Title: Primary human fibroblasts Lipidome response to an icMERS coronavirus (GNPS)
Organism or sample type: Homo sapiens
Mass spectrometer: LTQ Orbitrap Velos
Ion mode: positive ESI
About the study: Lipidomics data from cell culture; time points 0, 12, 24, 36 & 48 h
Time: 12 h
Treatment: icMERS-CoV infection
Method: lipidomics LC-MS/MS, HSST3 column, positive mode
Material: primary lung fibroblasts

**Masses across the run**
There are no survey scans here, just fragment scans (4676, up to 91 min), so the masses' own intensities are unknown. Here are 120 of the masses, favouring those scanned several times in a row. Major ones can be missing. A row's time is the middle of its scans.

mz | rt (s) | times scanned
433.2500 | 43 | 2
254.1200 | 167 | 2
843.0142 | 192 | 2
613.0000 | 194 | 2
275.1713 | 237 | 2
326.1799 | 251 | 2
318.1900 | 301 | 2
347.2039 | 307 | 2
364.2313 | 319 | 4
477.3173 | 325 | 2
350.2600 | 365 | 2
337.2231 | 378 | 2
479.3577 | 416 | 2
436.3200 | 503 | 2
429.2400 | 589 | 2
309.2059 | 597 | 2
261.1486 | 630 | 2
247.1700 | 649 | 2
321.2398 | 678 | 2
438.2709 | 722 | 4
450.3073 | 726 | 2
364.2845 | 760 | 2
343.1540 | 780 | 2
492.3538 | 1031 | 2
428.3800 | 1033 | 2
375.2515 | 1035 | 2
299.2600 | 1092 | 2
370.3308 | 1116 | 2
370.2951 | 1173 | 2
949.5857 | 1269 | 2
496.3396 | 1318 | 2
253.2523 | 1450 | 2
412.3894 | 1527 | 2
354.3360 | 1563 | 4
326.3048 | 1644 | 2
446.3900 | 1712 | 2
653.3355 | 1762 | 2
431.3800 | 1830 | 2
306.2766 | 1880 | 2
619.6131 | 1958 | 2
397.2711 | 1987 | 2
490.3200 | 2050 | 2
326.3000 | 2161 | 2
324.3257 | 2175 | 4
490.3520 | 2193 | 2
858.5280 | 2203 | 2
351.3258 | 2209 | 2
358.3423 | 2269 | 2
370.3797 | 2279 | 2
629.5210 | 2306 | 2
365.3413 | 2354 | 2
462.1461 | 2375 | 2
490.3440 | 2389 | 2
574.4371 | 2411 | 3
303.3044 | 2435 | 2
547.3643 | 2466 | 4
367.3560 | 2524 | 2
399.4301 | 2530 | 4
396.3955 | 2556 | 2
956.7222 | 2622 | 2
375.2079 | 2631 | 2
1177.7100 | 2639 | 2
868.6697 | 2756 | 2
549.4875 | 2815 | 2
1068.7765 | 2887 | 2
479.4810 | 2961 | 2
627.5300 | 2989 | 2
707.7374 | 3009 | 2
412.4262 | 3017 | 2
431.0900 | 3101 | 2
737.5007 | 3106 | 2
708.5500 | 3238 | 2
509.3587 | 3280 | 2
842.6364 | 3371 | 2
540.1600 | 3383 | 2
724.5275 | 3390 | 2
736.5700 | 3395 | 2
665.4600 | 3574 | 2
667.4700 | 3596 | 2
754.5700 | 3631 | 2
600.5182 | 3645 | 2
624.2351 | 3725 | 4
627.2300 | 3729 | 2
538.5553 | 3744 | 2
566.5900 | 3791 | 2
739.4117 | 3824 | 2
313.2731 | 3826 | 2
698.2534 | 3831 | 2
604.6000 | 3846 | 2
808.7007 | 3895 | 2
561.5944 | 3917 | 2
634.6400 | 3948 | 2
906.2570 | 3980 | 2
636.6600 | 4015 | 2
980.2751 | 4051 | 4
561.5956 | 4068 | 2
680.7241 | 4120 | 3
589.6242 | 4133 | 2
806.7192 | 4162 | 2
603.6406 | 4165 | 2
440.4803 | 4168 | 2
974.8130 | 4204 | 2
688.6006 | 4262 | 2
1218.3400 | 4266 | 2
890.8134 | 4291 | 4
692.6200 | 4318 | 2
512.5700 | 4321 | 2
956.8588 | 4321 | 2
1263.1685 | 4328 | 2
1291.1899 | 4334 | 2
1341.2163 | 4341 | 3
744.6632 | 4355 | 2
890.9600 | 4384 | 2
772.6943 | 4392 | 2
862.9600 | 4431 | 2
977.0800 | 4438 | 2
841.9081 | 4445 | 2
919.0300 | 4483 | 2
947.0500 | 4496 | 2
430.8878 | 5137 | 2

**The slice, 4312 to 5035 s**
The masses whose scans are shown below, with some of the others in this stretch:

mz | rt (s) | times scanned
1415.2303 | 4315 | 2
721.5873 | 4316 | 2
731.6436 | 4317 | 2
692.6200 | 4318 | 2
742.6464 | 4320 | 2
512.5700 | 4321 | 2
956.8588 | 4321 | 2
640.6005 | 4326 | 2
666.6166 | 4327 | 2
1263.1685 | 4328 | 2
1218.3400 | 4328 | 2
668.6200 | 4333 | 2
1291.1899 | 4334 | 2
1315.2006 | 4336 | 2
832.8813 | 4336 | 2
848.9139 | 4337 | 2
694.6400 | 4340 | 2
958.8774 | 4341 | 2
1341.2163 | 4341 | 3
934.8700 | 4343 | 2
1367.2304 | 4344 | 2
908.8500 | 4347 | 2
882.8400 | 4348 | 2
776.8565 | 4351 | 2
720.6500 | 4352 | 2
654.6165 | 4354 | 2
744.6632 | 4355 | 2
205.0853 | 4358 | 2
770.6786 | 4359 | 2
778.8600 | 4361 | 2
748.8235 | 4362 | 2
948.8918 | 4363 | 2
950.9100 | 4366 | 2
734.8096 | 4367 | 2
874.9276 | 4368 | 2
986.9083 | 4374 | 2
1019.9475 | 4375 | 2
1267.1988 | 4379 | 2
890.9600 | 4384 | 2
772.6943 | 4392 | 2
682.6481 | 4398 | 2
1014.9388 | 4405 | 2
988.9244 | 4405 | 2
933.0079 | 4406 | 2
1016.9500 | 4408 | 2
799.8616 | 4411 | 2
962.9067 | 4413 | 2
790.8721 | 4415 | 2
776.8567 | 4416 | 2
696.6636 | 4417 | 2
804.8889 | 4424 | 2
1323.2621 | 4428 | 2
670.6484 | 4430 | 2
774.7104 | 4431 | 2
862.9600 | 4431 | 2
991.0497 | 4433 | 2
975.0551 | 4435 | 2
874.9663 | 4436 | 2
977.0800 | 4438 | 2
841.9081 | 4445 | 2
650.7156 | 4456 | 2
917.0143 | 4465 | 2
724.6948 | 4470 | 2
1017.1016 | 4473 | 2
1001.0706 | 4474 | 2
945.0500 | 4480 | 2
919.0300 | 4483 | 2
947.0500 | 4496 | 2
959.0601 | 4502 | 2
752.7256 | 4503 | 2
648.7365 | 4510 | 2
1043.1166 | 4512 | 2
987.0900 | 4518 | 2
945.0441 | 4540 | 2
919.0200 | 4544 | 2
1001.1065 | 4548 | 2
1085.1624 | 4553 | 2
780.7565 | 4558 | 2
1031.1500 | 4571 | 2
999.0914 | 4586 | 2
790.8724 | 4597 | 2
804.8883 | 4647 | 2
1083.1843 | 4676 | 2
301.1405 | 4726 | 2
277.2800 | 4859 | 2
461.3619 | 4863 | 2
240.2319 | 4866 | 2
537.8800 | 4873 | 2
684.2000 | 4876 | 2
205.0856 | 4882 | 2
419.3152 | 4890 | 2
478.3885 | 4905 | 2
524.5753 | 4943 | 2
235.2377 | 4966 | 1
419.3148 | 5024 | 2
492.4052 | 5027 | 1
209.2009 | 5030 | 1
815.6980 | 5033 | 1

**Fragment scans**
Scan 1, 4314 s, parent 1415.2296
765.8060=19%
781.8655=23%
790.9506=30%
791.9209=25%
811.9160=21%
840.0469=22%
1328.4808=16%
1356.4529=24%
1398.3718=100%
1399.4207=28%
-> Ion formula probably C98H160NO4+. Another ion of the same compound would help confirm this. Some main peaks are unassigned, so the spectrum may be mixed.

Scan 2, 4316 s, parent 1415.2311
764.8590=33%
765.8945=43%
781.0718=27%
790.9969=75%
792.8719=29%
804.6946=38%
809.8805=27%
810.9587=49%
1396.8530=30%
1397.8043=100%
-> Ion formula probably C98H160NO4+. Another ion of the same compound would help confirm this. Some main peaks are unassigned, so the spectrum may be mixed.

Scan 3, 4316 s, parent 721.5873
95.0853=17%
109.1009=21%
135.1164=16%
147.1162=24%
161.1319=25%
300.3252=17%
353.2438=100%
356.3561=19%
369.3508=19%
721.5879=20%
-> C49H78NaO2+; most likely C49H78O2 as [M+Na]+. No structure assigned. This scan alone may not settle the call.
Fragment ions:
95.0853 C7H11+
109.1009 C8H13+
135.1164 C10H15+
147.1162 C11H15+
161.1319 C12H17+
353.2438 C22H34NaO2+
721.5879 precursor

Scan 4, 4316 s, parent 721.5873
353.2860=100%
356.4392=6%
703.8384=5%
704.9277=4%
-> Ion formula probably C49H78NaO2+. This scan alone may not settle the call.

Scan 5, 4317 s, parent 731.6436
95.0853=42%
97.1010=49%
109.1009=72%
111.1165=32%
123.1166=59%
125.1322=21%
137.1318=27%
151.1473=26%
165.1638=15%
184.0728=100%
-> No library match. No confident formula. Fragments with one fitting formula: 165.1638 C12H21+, 151.1473 C11H19+, 137.1318 C10H17+, 125.1322 C9H17+, 123.1166 C9H15+, 111.1165 C8H15+, 109.1009 C8H13+, 97.1010 C7H13+, 95.0853 C7H11+.

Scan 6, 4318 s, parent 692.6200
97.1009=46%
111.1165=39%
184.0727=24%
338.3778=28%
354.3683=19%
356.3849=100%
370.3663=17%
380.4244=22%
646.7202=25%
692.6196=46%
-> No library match. No confident formula. Fragments with one fitting formula: 111.1165 C8H15+, 97.1009 C7H13+.

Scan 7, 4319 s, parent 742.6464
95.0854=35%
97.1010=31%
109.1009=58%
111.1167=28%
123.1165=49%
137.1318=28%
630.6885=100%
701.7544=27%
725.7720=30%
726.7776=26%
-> Ion formula probably C51H84NO2+. This scan alone may not settle the call.
Fragment ions:
95.0854 C7H11+
97.1010 C7H13+
109.1009 C8H13+
111.1167 C8H15+
123.1165 C9H15+
137.1318 C10H17+

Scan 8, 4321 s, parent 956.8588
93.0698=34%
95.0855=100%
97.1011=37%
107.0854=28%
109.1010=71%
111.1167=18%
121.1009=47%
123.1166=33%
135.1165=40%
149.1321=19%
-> C61H114NO6+; most likely C61H110O6 as [M+NH4]+. No structure assigned. Class: Glycerolipids.
Fragment ions:
93.0698 C7H9+
95.0855 C7H11+
97.1011 C7H13+
107.0854 C8H11+
109.1010 C8H13+
111.1167 C8H15+
121.1009 C9H13+
123.1166 C9H15+
135.1165 C10H15+
149.1321 C11H17+

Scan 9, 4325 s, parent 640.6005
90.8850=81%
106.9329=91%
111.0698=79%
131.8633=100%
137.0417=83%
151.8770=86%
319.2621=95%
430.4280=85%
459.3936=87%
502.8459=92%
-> Ion formula probably C43H78NO2+. This scan alone may not settle the call.

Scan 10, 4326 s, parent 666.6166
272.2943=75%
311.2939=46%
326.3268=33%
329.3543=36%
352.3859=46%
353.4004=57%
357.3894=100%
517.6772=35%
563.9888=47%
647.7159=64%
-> Ion formula probably C45H80NO2+. This scan alone may not settle the call.

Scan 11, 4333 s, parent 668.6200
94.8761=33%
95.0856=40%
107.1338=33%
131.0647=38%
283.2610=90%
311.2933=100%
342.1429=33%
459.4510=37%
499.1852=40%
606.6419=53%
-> Ion formula probably C41H82NO5+.

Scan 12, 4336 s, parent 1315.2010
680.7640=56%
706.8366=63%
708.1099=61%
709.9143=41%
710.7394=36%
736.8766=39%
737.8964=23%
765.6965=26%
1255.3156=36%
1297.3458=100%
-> Ion formula probably C90H156NO4+. Another ion of the same compound would help confirm this. Some main peaks are unassigned, so the spectrum may be mixed.

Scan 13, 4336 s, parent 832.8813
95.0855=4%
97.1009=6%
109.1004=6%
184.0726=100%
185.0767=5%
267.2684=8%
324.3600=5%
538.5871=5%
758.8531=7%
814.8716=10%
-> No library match. No confident formula. Fragments with one fitting formula: 109.1004 C8H13+, 97.1009 C7H13+.

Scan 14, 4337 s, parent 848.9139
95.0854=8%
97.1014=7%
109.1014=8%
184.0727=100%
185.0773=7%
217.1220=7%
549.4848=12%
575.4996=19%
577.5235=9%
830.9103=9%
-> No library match. No confident formula. Fragments with one fitting formula: 109.1014 C8H13+, 97.1014 C7H13+, 95.0854 C7H11+.

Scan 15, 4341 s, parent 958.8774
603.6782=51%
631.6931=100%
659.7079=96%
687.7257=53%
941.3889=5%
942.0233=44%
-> Ion formula probably C61H116NO6+. This scan alone may not settle the call.
Fragment ions:
603.6782 C43H87+
659.7079 C46H91O+

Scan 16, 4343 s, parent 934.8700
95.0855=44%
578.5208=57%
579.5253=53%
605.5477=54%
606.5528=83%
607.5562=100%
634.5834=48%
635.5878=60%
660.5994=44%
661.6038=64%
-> Ion formula probably C59H114NO6+. The selected precursor is its M+2 isotope peak.

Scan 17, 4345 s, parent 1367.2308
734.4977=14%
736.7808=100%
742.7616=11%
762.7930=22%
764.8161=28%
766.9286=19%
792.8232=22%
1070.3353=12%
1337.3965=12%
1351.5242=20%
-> Ion formula probably C94H160NO4+. Another ion of the same compound would help confirm this. Some main peaks are unassigned, so the spectrum may be mixed.

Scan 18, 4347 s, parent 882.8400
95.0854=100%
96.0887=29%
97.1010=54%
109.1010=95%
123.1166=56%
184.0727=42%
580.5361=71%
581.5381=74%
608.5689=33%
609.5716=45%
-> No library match. No confident formula. Fragments with one fitting formula: 123.1166 C9H15+, 109.1010 C8H13+, 97.1010 C7H13+, 95.0854 C7H11+.

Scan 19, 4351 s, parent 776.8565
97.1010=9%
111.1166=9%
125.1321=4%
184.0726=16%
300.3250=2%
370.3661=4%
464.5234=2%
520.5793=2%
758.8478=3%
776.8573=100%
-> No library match. No confident formula. Losses from the precursor: H2O to 758.8478. Fragments with one fitting formula: 125.1321 C9H17+, 111.1166 C8H15+, 97.1010 C7H13+.

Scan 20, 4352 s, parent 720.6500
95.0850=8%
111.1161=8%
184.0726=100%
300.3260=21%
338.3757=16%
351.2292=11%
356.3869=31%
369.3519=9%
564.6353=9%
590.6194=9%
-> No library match. No confident formula. Fragments with one fitting formula: 111.1161 C8H15+, 95.0850 C7H11+.

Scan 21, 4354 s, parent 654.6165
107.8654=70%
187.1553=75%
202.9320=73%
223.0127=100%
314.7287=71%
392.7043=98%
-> Ion formula probably C44H80NO2+. This scan alone may not settle the call.

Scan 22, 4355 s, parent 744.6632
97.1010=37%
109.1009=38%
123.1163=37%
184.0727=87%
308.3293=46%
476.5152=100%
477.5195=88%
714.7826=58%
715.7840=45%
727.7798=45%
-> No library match. No confident formula. Fragments with one fitting formula: 123.1163 C9H15+, 109.1009 C8H13+, 97.1010 C7H13+.

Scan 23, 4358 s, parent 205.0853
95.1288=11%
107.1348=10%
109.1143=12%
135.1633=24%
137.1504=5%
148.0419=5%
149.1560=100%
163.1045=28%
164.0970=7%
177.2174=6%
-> The ion is C12H13O3+. This scan alone may not settle the call. Some main peaks are unassigned, so the spectrum may be mixed.

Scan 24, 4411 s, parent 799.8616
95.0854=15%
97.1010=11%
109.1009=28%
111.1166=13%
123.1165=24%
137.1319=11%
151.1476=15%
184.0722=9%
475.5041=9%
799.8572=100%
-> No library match. No confident formula. Fragments with one fitting formula: 151.1476 C11H19+, 137.1319 C10H17+, 123.1165 C9H15+, 111.1166 C8H15+, 109.1009 C8H13+, 97.1010 C7H13+, 95.0854 C7H11+.

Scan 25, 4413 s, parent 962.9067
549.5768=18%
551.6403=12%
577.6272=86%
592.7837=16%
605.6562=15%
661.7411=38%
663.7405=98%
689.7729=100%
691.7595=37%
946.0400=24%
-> Ion formula probably C61H120NO6+. Class: Glycerolipids.
Fragment ions:
577.6272 C40H81O+
605.6562 C42H85O+
663.7405 C46H95O+

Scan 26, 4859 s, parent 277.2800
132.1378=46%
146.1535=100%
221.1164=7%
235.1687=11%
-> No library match. No confident formula.

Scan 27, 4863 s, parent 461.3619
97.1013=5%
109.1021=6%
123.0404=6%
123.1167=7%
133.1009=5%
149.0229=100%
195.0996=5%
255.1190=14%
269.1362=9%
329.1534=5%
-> C29H49O4+; most likely C29H48O4 as [M+H]+. No structure assigned. This scan alone may not settle the call.
Fragment ions:
97.1013 C7H13+
109.1021 C8H13+
123.1167 C9H15+
133.1009 C10H13+
149.0229 C8H5O3+

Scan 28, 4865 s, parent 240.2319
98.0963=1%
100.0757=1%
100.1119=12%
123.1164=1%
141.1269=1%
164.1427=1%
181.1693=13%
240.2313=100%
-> Ion formula probably C15H30NO+.
Fragment ions:
98.0963 C6H12N+
100.0757 C5H10NO+
100.1119 C6H14N+
123.1164 C9H15+
141.1269 C9H17O+
240.2313 precursor

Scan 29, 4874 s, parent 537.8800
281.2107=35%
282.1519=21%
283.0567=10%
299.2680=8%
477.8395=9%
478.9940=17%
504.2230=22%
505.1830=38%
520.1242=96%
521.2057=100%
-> Likely inorganic or metal-containing ion. This scan alone may not settle the call.

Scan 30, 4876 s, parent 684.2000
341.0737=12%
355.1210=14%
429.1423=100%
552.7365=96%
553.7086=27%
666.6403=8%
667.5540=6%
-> Likely siloxane background ion. This scan alone may not settle the call.

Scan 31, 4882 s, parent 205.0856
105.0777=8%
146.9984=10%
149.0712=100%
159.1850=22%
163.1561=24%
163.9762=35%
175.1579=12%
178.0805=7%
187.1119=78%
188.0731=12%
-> Ion formula probably C12H13O3+. This scan alone may not settle the call. Some main peaks are unassigned, so the spectrum may be mixed.

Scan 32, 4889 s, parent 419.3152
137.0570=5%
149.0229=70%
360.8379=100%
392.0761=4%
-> C26H43O4+; most likely C26H42O4 as [M+H]+. No structure assigned.

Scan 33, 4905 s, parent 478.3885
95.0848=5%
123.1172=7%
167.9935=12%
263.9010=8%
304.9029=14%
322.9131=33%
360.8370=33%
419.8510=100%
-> Ion formula probably C29H52NO4+. This scan alone may not settle the call. Some main peaks are unassigned, so the spectrum may be mixed.

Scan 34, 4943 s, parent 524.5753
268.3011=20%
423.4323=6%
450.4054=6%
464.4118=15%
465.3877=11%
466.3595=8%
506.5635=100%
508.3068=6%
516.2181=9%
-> The ion is C35H74NO+.
Fragment ions:
268.3011 C18H38N+
506.5635 C35H72N+
Chance of each structure for C35H73NO [M+H]+:
N-heptadecyl-N-octadecylhydroxylamine, CCCCCCCCCCCCCCCCCCN(O)CCCCCCCCCCCCCCCCC, p=27%
18-(heptadecylamino)octadecan-7-ol, CCCCCCCCCCCCCCCCCNCCCCCCCCCCCC(O)CCCCCC, p=5%
something else, p=68%

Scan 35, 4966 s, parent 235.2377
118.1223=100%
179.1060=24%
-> Ion formula probably C12H31N2O2+. This spectrum alone may not be enough to confirm it.
Fragment ions:
118.1223 C6H16NO+

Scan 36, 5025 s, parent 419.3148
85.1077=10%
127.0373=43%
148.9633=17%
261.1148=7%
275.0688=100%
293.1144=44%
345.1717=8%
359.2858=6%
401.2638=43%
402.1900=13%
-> Ion formula probably C26H43O4+. This scan alone may not settle the call. Some main peaks are unassigned, so the spectrum may be mixed.

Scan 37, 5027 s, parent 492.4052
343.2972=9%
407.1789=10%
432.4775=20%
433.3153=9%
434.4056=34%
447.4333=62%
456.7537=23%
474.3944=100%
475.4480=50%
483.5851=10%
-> Ion formula probably C30H54NO4+.

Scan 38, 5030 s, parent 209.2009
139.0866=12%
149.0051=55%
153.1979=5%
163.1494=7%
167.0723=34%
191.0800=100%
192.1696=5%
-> The ion is C13H25N2+. This scan alone may not settle the call. Some main peaks are unassigned, so the spectrum may be mixed.

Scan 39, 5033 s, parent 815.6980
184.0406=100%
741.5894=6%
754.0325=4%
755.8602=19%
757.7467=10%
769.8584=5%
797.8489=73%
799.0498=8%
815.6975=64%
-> Tentatively the lipid SM 42:1;O2 (C47H95N2O6P, [M+H]+).

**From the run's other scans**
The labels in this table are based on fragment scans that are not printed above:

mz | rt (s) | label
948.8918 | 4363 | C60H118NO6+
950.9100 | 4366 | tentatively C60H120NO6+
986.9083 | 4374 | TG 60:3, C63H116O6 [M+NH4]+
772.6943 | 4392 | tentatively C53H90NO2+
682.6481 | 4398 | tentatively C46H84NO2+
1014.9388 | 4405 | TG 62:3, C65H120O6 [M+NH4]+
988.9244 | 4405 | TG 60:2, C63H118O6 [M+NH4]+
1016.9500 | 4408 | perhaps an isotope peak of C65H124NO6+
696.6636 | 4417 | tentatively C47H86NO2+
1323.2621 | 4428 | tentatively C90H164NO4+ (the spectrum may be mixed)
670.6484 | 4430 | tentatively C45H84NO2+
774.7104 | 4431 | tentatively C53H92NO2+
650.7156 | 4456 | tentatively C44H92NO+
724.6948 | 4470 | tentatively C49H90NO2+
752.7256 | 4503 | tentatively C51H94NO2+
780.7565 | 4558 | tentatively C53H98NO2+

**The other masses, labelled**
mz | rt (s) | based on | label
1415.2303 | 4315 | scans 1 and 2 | tentatively C98H160NO4+ (the spectrum may be mixed)
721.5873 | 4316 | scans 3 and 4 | probably C49H78O2 [M+Na]+
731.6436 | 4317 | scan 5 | unknown
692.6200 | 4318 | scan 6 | unknown
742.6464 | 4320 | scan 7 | tentatively C51H84NO2+
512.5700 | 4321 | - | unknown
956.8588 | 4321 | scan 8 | probably C61H110O6 [M+NH4]+
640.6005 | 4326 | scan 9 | tentatively C43H78NO2+
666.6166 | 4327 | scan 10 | tentatively C45H80NO2+
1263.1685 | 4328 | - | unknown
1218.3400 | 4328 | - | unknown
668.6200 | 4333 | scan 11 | tentatively C41H82NO5+
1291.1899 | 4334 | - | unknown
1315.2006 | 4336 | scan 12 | tentatively C90H156NO4+ (the spectrum may be mixed)
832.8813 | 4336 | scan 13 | unknown
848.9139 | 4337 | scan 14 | unknown
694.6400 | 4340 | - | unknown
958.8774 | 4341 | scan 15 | tentatively C61H116NO6+
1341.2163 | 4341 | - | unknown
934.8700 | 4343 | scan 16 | perhaps an isotope peak of C59H114NO6+
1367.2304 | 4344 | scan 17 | tentatively C94H160NO4+ (the spectrum may be mixed)
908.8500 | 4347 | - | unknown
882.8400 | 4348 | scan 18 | unknown
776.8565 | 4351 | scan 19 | unknown
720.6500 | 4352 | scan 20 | unknown
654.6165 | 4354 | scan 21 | tentatively C44H80NO2+
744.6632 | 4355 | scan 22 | unknown
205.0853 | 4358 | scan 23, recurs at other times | probably C12H13O3+ (the spectrum may be mixed) (perhaps background, or a peak's tail)
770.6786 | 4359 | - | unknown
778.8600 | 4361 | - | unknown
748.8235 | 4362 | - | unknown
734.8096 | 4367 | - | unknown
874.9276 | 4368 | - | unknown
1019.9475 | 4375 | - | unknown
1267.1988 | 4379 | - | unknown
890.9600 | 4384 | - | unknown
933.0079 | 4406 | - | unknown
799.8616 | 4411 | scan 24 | unknown
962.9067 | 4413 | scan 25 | tentatively C61H120NO6+
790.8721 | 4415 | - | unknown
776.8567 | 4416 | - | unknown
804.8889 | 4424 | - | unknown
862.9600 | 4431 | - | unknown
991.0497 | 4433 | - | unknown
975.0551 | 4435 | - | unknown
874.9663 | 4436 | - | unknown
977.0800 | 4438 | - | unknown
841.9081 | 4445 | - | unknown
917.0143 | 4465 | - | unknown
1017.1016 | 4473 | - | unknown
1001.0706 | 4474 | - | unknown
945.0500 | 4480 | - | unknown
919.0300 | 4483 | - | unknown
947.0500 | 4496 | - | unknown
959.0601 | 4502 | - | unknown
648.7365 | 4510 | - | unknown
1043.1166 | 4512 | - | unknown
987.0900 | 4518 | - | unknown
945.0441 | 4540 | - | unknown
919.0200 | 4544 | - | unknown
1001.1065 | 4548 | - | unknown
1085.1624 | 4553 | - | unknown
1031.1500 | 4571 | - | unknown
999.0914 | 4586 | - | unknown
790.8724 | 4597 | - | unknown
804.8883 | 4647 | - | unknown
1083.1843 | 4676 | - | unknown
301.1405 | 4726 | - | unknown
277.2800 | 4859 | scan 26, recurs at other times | unknown (perhaps background, or a peak's tail)
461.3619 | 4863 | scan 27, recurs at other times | probably C29H48O4 [M+H]+ (perhaps background, or a peak's tail)
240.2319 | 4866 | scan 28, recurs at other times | tentatively C15H30NO+ (perhaps background, or a peak's tail)
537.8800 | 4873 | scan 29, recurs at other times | probably an inorganic or metal-containing ion (perhaps background, or a peak's tail)
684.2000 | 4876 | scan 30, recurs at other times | probably a siloxane background ion (perhaps background, or a peak's tail)
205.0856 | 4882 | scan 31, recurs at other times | tentatively C12H13O3+ (the spectrum may be mixed) (perhaps background, or a peak's tail)
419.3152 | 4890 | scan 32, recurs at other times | probably C26H42O4 [M+H]+ (perhaps background, or a peak's tail)
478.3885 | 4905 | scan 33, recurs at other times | tentatively C29H52NO4+ (the spectrum may be mixed) (perhaps background, or a peak's tail)
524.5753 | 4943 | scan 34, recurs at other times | C35H74NO+ (perhaps background, or a peak's tail)
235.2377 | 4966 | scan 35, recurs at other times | tentatively C12H31N2O2+ (perhaps background, or a peak's tail)
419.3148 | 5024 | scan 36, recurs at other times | tentatively C26H43O4+ (the spectrum may be mixed) (perhaps background, or a peak's tail)
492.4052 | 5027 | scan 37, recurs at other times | tentatively C30H54NO4+ (perhaps background, or a peak's tail)
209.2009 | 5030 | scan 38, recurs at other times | probably C13H25N2+ (the spectrum may be mixed) (perhaps background, or a peak's tail)
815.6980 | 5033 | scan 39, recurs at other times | tentatively SM 42:1;O2, C47H95N2O6P [M+H]+ (perhaps background, or a peak's tail)